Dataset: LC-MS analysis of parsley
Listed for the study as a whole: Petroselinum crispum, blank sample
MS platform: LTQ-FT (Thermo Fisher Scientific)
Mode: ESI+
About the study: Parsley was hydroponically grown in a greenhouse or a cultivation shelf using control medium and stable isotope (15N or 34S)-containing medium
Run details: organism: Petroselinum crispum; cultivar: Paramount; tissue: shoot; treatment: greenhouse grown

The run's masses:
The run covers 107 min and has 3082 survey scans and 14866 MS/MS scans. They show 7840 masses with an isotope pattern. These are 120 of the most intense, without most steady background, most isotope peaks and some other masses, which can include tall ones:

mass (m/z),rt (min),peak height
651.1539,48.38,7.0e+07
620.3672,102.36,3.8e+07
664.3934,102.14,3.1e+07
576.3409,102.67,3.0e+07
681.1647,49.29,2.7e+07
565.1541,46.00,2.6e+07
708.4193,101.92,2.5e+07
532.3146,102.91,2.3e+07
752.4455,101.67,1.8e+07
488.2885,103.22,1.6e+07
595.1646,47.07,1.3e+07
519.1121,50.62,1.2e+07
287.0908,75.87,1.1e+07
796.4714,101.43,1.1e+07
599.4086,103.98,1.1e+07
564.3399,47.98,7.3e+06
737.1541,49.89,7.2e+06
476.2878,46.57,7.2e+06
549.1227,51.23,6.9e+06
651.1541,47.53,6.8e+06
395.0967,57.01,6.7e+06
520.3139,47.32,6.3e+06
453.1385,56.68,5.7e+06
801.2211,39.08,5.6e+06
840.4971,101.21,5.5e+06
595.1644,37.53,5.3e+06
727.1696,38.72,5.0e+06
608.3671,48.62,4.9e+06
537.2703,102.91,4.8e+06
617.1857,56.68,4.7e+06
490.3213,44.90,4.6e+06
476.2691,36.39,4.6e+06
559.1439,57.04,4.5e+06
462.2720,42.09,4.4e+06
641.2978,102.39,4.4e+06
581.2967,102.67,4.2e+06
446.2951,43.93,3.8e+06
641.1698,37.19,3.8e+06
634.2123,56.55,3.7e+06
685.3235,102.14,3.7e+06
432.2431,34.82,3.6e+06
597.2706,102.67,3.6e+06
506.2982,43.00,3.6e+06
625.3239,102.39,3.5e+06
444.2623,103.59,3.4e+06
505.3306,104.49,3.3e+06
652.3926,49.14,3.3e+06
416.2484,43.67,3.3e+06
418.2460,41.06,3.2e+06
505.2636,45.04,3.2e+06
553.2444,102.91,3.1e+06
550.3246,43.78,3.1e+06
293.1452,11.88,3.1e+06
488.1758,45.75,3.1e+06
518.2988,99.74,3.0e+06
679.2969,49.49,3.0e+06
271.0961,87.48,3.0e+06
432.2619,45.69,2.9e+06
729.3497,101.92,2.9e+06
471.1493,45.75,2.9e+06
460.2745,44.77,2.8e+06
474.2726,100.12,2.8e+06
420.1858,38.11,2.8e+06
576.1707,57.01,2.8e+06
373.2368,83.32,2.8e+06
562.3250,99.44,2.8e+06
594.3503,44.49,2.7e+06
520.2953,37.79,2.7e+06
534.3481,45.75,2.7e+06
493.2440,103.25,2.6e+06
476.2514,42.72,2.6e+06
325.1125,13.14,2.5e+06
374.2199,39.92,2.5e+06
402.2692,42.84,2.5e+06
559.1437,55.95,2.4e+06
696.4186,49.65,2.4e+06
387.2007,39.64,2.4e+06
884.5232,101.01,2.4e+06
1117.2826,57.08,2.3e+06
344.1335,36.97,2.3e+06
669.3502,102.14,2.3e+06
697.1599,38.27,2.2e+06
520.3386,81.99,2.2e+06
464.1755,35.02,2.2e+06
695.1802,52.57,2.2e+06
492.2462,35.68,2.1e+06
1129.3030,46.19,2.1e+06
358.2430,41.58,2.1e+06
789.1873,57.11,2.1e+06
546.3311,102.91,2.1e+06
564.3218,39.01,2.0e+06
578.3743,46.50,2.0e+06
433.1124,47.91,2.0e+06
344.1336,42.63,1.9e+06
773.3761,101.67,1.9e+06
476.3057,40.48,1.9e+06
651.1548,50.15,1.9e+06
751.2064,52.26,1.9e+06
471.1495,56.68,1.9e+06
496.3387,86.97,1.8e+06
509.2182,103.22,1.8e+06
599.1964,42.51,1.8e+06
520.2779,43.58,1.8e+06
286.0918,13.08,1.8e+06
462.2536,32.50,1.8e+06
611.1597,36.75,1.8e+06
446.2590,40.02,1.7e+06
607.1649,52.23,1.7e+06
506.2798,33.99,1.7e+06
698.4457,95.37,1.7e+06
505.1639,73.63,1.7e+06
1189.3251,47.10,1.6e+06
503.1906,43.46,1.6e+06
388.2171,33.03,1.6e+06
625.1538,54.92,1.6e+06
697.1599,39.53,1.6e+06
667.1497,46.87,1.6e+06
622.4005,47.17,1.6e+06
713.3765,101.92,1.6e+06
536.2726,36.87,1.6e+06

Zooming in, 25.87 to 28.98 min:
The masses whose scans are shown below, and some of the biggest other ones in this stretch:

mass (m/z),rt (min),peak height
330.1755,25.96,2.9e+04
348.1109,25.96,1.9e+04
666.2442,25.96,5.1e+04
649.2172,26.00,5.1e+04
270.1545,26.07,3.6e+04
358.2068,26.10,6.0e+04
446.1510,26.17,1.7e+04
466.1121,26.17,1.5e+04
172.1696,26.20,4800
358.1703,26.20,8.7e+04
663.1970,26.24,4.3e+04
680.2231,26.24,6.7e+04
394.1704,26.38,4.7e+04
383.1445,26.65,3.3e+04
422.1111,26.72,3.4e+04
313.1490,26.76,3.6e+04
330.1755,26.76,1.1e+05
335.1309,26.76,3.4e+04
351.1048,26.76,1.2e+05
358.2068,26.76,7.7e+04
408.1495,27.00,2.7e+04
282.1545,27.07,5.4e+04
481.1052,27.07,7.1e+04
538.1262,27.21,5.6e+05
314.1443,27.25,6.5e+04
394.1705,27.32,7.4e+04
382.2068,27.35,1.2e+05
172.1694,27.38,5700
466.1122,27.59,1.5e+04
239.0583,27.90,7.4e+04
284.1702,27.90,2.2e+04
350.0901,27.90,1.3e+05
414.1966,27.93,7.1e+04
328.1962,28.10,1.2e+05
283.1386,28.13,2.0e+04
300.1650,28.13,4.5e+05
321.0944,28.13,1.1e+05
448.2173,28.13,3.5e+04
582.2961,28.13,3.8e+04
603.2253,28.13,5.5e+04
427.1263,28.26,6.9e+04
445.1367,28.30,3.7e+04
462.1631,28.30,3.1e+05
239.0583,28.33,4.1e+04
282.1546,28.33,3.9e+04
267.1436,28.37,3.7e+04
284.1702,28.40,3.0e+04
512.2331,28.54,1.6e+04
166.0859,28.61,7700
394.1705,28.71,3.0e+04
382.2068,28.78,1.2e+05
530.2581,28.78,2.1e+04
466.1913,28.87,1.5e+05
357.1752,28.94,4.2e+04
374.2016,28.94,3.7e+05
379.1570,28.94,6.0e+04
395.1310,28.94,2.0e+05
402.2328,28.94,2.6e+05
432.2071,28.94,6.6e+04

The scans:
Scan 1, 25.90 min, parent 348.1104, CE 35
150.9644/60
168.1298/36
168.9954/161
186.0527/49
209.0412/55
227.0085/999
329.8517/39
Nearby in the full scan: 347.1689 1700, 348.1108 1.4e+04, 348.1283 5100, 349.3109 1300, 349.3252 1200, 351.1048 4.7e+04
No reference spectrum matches. Formula candidates: C14H22NO7S+, score 0.11.

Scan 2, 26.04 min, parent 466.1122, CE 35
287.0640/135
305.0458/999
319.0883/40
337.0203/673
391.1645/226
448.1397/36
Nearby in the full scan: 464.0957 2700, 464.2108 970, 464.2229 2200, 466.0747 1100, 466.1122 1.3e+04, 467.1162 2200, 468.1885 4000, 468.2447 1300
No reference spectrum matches. Formula candidates: C16H24N3O11S+, score 0.14.

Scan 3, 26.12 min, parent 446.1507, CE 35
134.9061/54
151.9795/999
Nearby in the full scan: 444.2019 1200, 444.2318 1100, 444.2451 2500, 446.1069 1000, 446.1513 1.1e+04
Tentatively Sulamserod, CS(=O)(=O)NCCN1CCC(CCC(=O)c2cc(Cl)c(N)c3c2OCCO3)CC1 (C19H28ClN3O5S, [M+H]+).

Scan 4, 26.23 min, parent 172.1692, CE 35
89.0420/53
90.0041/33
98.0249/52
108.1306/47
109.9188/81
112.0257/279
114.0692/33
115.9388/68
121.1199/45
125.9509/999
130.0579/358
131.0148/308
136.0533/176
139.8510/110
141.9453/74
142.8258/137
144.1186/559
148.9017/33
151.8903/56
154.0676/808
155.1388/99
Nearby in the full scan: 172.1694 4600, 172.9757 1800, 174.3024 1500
Best ion formula, uncertain: C10H22NO+. Much of the strong signal is not assigned to this ion.

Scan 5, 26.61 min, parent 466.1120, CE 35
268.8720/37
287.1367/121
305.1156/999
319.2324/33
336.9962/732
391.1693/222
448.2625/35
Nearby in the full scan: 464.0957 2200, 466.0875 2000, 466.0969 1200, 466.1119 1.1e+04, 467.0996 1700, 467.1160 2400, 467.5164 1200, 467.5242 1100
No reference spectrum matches. Formula candidates: C16H24N3O11S+, score 0.08.

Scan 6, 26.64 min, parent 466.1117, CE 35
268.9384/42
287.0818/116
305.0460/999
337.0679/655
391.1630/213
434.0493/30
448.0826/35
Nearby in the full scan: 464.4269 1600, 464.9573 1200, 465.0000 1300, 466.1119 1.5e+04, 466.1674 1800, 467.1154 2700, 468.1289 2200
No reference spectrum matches. Formula candidates: C16H24N3O11S+, score 0.09.

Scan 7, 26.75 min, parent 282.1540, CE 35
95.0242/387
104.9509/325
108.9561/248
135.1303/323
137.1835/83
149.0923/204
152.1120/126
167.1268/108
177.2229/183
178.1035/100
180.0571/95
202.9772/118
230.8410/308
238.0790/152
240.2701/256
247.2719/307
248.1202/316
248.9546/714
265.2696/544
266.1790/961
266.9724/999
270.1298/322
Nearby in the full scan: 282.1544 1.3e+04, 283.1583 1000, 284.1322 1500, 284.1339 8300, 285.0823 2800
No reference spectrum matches. No formula scored well.

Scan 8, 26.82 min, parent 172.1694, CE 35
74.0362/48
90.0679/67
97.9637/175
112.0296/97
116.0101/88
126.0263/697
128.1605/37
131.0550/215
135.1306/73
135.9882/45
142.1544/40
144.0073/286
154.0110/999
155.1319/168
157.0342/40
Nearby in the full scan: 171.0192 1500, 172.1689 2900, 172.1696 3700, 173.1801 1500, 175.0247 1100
Best ion formula, uncertain: C10H22NO+. Much of the strong signal is not assigned to this ion.

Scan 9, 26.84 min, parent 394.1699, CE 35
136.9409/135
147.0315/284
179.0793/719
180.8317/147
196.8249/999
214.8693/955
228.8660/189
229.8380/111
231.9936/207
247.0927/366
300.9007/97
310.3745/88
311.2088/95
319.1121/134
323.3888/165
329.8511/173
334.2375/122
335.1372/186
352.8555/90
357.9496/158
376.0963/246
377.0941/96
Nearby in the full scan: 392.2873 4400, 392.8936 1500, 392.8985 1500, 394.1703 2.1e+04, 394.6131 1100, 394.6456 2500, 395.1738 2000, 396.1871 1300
Best ion formula, uncertain: C16H28NO10+. A better scan would help confirm this. Much of the strong signal is not assigned to this ion.

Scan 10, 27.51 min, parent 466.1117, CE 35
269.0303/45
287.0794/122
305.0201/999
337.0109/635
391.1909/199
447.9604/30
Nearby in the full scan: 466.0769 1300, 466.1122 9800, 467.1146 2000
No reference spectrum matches. No formula scored well.

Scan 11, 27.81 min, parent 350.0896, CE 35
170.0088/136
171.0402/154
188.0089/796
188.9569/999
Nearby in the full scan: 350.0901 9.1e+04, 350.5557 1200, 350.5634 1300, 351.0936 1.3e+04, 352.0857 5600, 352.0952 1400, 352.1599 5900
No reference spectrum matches. Formula candidates: C16H17ClN3O4+, score 0.38.

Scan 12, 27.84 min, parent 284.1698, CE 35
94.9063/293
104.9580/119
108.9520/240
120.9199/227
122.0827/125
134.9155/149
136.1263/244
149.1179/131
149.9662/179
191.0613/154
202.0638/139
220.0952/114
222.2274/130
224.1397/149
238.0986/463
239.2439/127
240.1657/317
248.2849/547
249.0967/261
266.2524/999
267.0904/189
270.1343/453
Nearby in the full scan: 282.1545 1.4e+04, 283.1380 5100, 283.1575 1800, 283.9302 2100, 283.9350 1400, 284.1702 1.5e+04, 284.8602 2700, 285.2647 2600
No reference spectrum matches. No formula scored well.

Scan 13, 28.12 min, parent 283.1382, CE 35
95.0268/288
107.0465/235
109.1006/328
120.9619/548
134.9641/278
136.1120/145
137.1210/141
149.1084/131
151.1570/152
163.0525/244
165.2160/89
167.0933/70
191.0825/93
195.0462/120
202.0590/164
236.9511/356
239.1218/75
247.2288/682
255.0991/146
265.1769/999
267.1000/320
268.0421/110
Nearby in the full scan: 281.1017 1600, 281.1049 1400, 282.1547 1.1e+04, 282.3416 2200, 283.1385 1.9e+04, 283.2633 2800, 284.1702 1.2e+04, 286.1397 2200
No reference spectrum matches. No formula scored well.

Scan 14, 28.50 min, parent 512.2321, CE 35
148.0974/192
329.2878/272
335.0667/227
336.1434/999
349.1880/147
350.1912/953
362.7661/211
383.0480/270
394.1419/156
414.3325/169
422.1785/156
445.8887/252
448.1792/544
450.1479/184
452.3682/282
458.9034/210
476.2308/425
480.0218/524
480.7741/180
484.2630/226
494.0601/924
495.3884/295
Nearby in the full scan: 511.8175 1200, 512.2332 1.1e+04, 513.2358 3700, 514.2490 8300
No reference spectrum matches. No formula scored well.

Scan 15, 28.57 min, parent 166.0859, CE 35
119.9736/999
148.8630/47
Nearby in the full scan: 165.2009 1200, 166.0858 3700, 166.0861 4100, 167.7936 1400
Ion formula C9H12NO2+; adduct and structure open. A better scan would help confirm this. Much of the strong signal is not assigned to this ion.

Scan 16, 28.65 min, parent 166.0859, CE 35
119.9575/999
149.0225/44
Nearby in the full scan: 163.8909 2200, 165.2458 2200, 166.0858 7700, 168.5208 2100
Ion formula C9H12NO2+; adduct and structure open. A better scan would help confirm this. Much of the strong signal is not assigned to this ion.

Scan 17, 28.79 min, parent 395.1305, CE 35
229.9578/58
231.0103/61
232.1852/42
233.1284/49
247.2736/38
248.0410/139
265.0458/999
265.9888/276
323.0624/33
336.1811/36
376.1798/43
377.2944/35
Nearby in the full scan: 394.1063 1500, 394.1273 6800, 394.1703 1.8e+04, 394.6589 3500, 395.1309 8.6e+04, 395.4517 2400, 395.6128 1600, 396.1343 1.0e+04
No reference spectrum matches. No formula scored well.

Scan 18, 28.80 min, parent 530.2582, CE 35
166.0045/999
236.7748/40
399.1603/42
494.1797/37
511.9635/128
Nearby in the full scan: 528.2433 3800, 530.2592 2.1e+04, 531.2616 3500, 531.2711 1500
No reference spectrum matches. Formula candidates: C30H38FKN3O2+, score 0.08.

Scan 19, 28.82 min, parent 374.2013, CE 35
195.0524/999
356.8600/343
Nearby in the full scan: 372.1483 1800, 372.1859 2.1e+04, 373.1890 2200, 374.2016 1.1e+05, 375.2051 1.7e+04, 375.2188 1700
Best ion formula, uncertain: C14H32NO10+. This ion alone may not settle the call.
Peak assignments:
m/z 195.0524 C9H9NO4+•

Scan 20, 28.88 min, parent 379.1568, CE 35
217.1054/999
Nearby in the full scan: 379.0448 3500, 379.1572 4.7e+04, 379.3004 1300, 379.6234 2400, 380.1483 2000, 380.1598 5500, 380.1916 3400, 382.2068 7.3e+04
Elutes with scan 19, and together they fit one molecule, C14H28O10, as [M+NH4]+ there and [M+Na]+ here. That would make the ion C14H28NaO10+.
Peak assignments:
m/z 217.1054 C8H18NaO5+

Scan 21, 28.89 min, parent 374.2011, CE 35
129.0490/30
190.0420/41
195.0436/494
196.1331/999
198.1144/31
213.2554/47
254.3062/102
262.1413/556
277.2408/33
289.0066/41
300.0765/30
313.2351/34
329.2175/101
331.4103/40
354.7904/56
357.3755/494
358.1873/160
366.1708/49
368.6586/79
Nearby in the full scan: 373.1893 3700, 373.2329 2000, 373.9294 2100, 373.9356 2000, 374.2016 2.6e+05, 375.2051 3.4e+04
Best ion formula, uncertain: C14H32NO10+. This ion alone may not settle the call.
Peak assignments:
m/z 196.1331 C11H18NO2+

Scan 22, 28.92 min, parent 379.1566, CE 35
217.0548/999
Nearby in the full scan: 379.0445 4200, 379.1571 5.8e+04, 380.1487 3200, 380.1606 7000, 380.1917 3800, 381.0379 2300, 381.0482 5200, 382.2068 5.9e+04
Comes out with scan 19, and together they fit one molecule, C14H28O10, as [M+NH4]+ there and [M+Na]+ here. So this ion is probably C14H28NaO10+.
Peak assignments:
m/z 217.0548 C5H13O9+

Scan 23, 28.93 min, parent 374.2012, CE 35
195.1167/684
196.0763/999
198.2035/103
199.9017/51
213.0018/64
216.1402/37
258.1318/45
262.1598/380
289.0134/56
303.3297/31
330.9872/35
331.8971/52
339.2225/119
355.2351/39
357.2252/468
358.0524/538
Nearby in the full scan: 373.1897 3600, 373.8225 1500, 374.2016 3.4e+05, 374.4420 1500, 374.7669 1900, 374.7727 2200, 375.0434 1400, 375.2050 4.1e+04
Best ion formula, uncertain: C14H32NO10+. This ion alone may not settle the call. Much of the strong signal is not assigned to this ion.

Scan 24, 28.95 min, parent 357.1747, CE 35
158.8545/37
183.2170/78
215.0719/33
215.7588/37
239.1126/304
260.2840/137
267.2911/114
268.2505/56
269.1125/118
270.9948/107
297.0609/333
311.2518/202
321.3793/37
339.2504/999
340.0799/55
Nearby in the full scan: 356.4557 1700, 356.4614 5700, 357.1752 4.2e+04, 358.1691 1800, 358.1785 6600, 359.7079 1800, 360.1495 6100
Best ion formula, uncertain: C14H29O10+. This ion alone may not settle the call. Much of the strong signal is not assigned to this ion.

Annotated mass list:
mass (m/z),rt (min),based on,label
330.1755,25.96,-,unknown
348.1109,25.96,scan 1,unknown
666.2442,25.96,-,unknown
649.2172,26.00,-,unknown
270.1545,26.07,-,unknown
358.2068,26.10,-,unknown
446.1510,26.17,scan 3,"tentatively Sulamserod, C19H28ClN3O5S [M+H]+"
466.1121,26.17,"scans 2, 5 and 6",unknown
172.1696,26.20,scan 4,tentatively C10H22NO+ (the spectrum may be mixed)
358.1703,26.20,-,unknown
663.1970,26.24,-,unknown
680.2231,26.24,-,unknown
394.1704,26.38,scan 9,tentatively C16H28NO10+ (the spectrum may be mixed)
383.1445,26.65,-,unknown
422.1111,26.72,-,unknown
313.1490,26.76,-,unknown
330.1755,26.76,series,"probably an ethoxylated polymer, in a series 44.026 Da apart in neutral mass"
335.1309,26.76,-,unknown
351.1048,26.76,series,"probably an ethoxylated polymer, in a series 44.026 Da apart in neutral mass"
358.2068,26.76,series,"probably an ethoxylated polymer, in a series 44.026 Da apart in neutral mass"
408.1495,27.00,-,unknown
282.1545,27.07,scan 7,unknown
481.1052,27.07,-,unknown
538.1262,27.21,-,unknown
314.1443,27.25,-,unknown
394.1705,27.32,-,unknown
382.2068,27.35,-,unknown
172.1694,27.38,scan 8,tentatively C10H22NO+ (the spectrum may be mixed)
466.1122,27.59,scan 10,unknown
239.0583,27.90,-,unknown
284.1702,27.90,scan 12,unknown
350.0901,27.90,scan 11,unknown
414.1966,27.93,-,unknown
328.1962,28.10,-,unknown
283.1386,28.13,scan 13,unknown
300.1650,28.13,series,"probably an ethoxylated polymer, in a series 44.026 Da apart in neutral mass"
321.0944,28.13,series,"probably an ethoxylated polymer, in a series 44.026 Da apart in neutral mass"
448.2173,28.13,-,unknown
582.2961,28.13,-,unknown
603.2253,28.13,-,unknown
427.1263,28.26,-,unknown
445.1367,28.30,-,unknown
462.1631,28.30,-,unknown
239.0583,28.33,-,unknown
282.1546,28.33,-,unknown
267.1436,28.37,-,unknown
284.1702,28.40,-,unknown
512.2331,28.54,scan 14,unknown
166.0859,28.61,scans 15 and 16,probably C9H12NO2+ (the spectrum may be mixed)
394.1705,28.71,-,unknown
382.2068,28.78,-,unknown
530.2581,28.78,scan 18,unknown
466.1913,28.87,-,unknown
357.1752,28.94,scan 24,tentatively C14H29O10+ (the spectrum may be mixed)
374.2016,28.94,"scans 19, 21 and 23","tentatively C14H32NO10+, which with 379.1570 and 395.1310 fits [M+NH4]+ of C14H28O10, in a PEG-type series, so probably a contaminant"
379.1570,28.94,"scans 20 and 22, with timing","probably [M+Na]+ of the molecule that gives 374.2016 (tentatively C14H28O10), in a PEG-type series, so probably a contaminant"
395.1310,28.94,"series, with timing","probably [M+K]+ of the molecule that gives 374.2016 (tentatively C14H28O10), in a PEG-type series, so probably a contaminant"
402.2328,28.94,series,"probably an ethoxylated polymer, in a series 44.026 Da apart in neutral mass"
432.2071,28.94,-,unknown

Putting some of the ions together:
- At 28.94 min, 3 masses probably come from one molecule, C14H28O10, in a PEG-type series, so probably a contaminant: 374.2016 [M+NH4]+, 379.1570 [M+Na]+ and 395.1310 [M+K]+.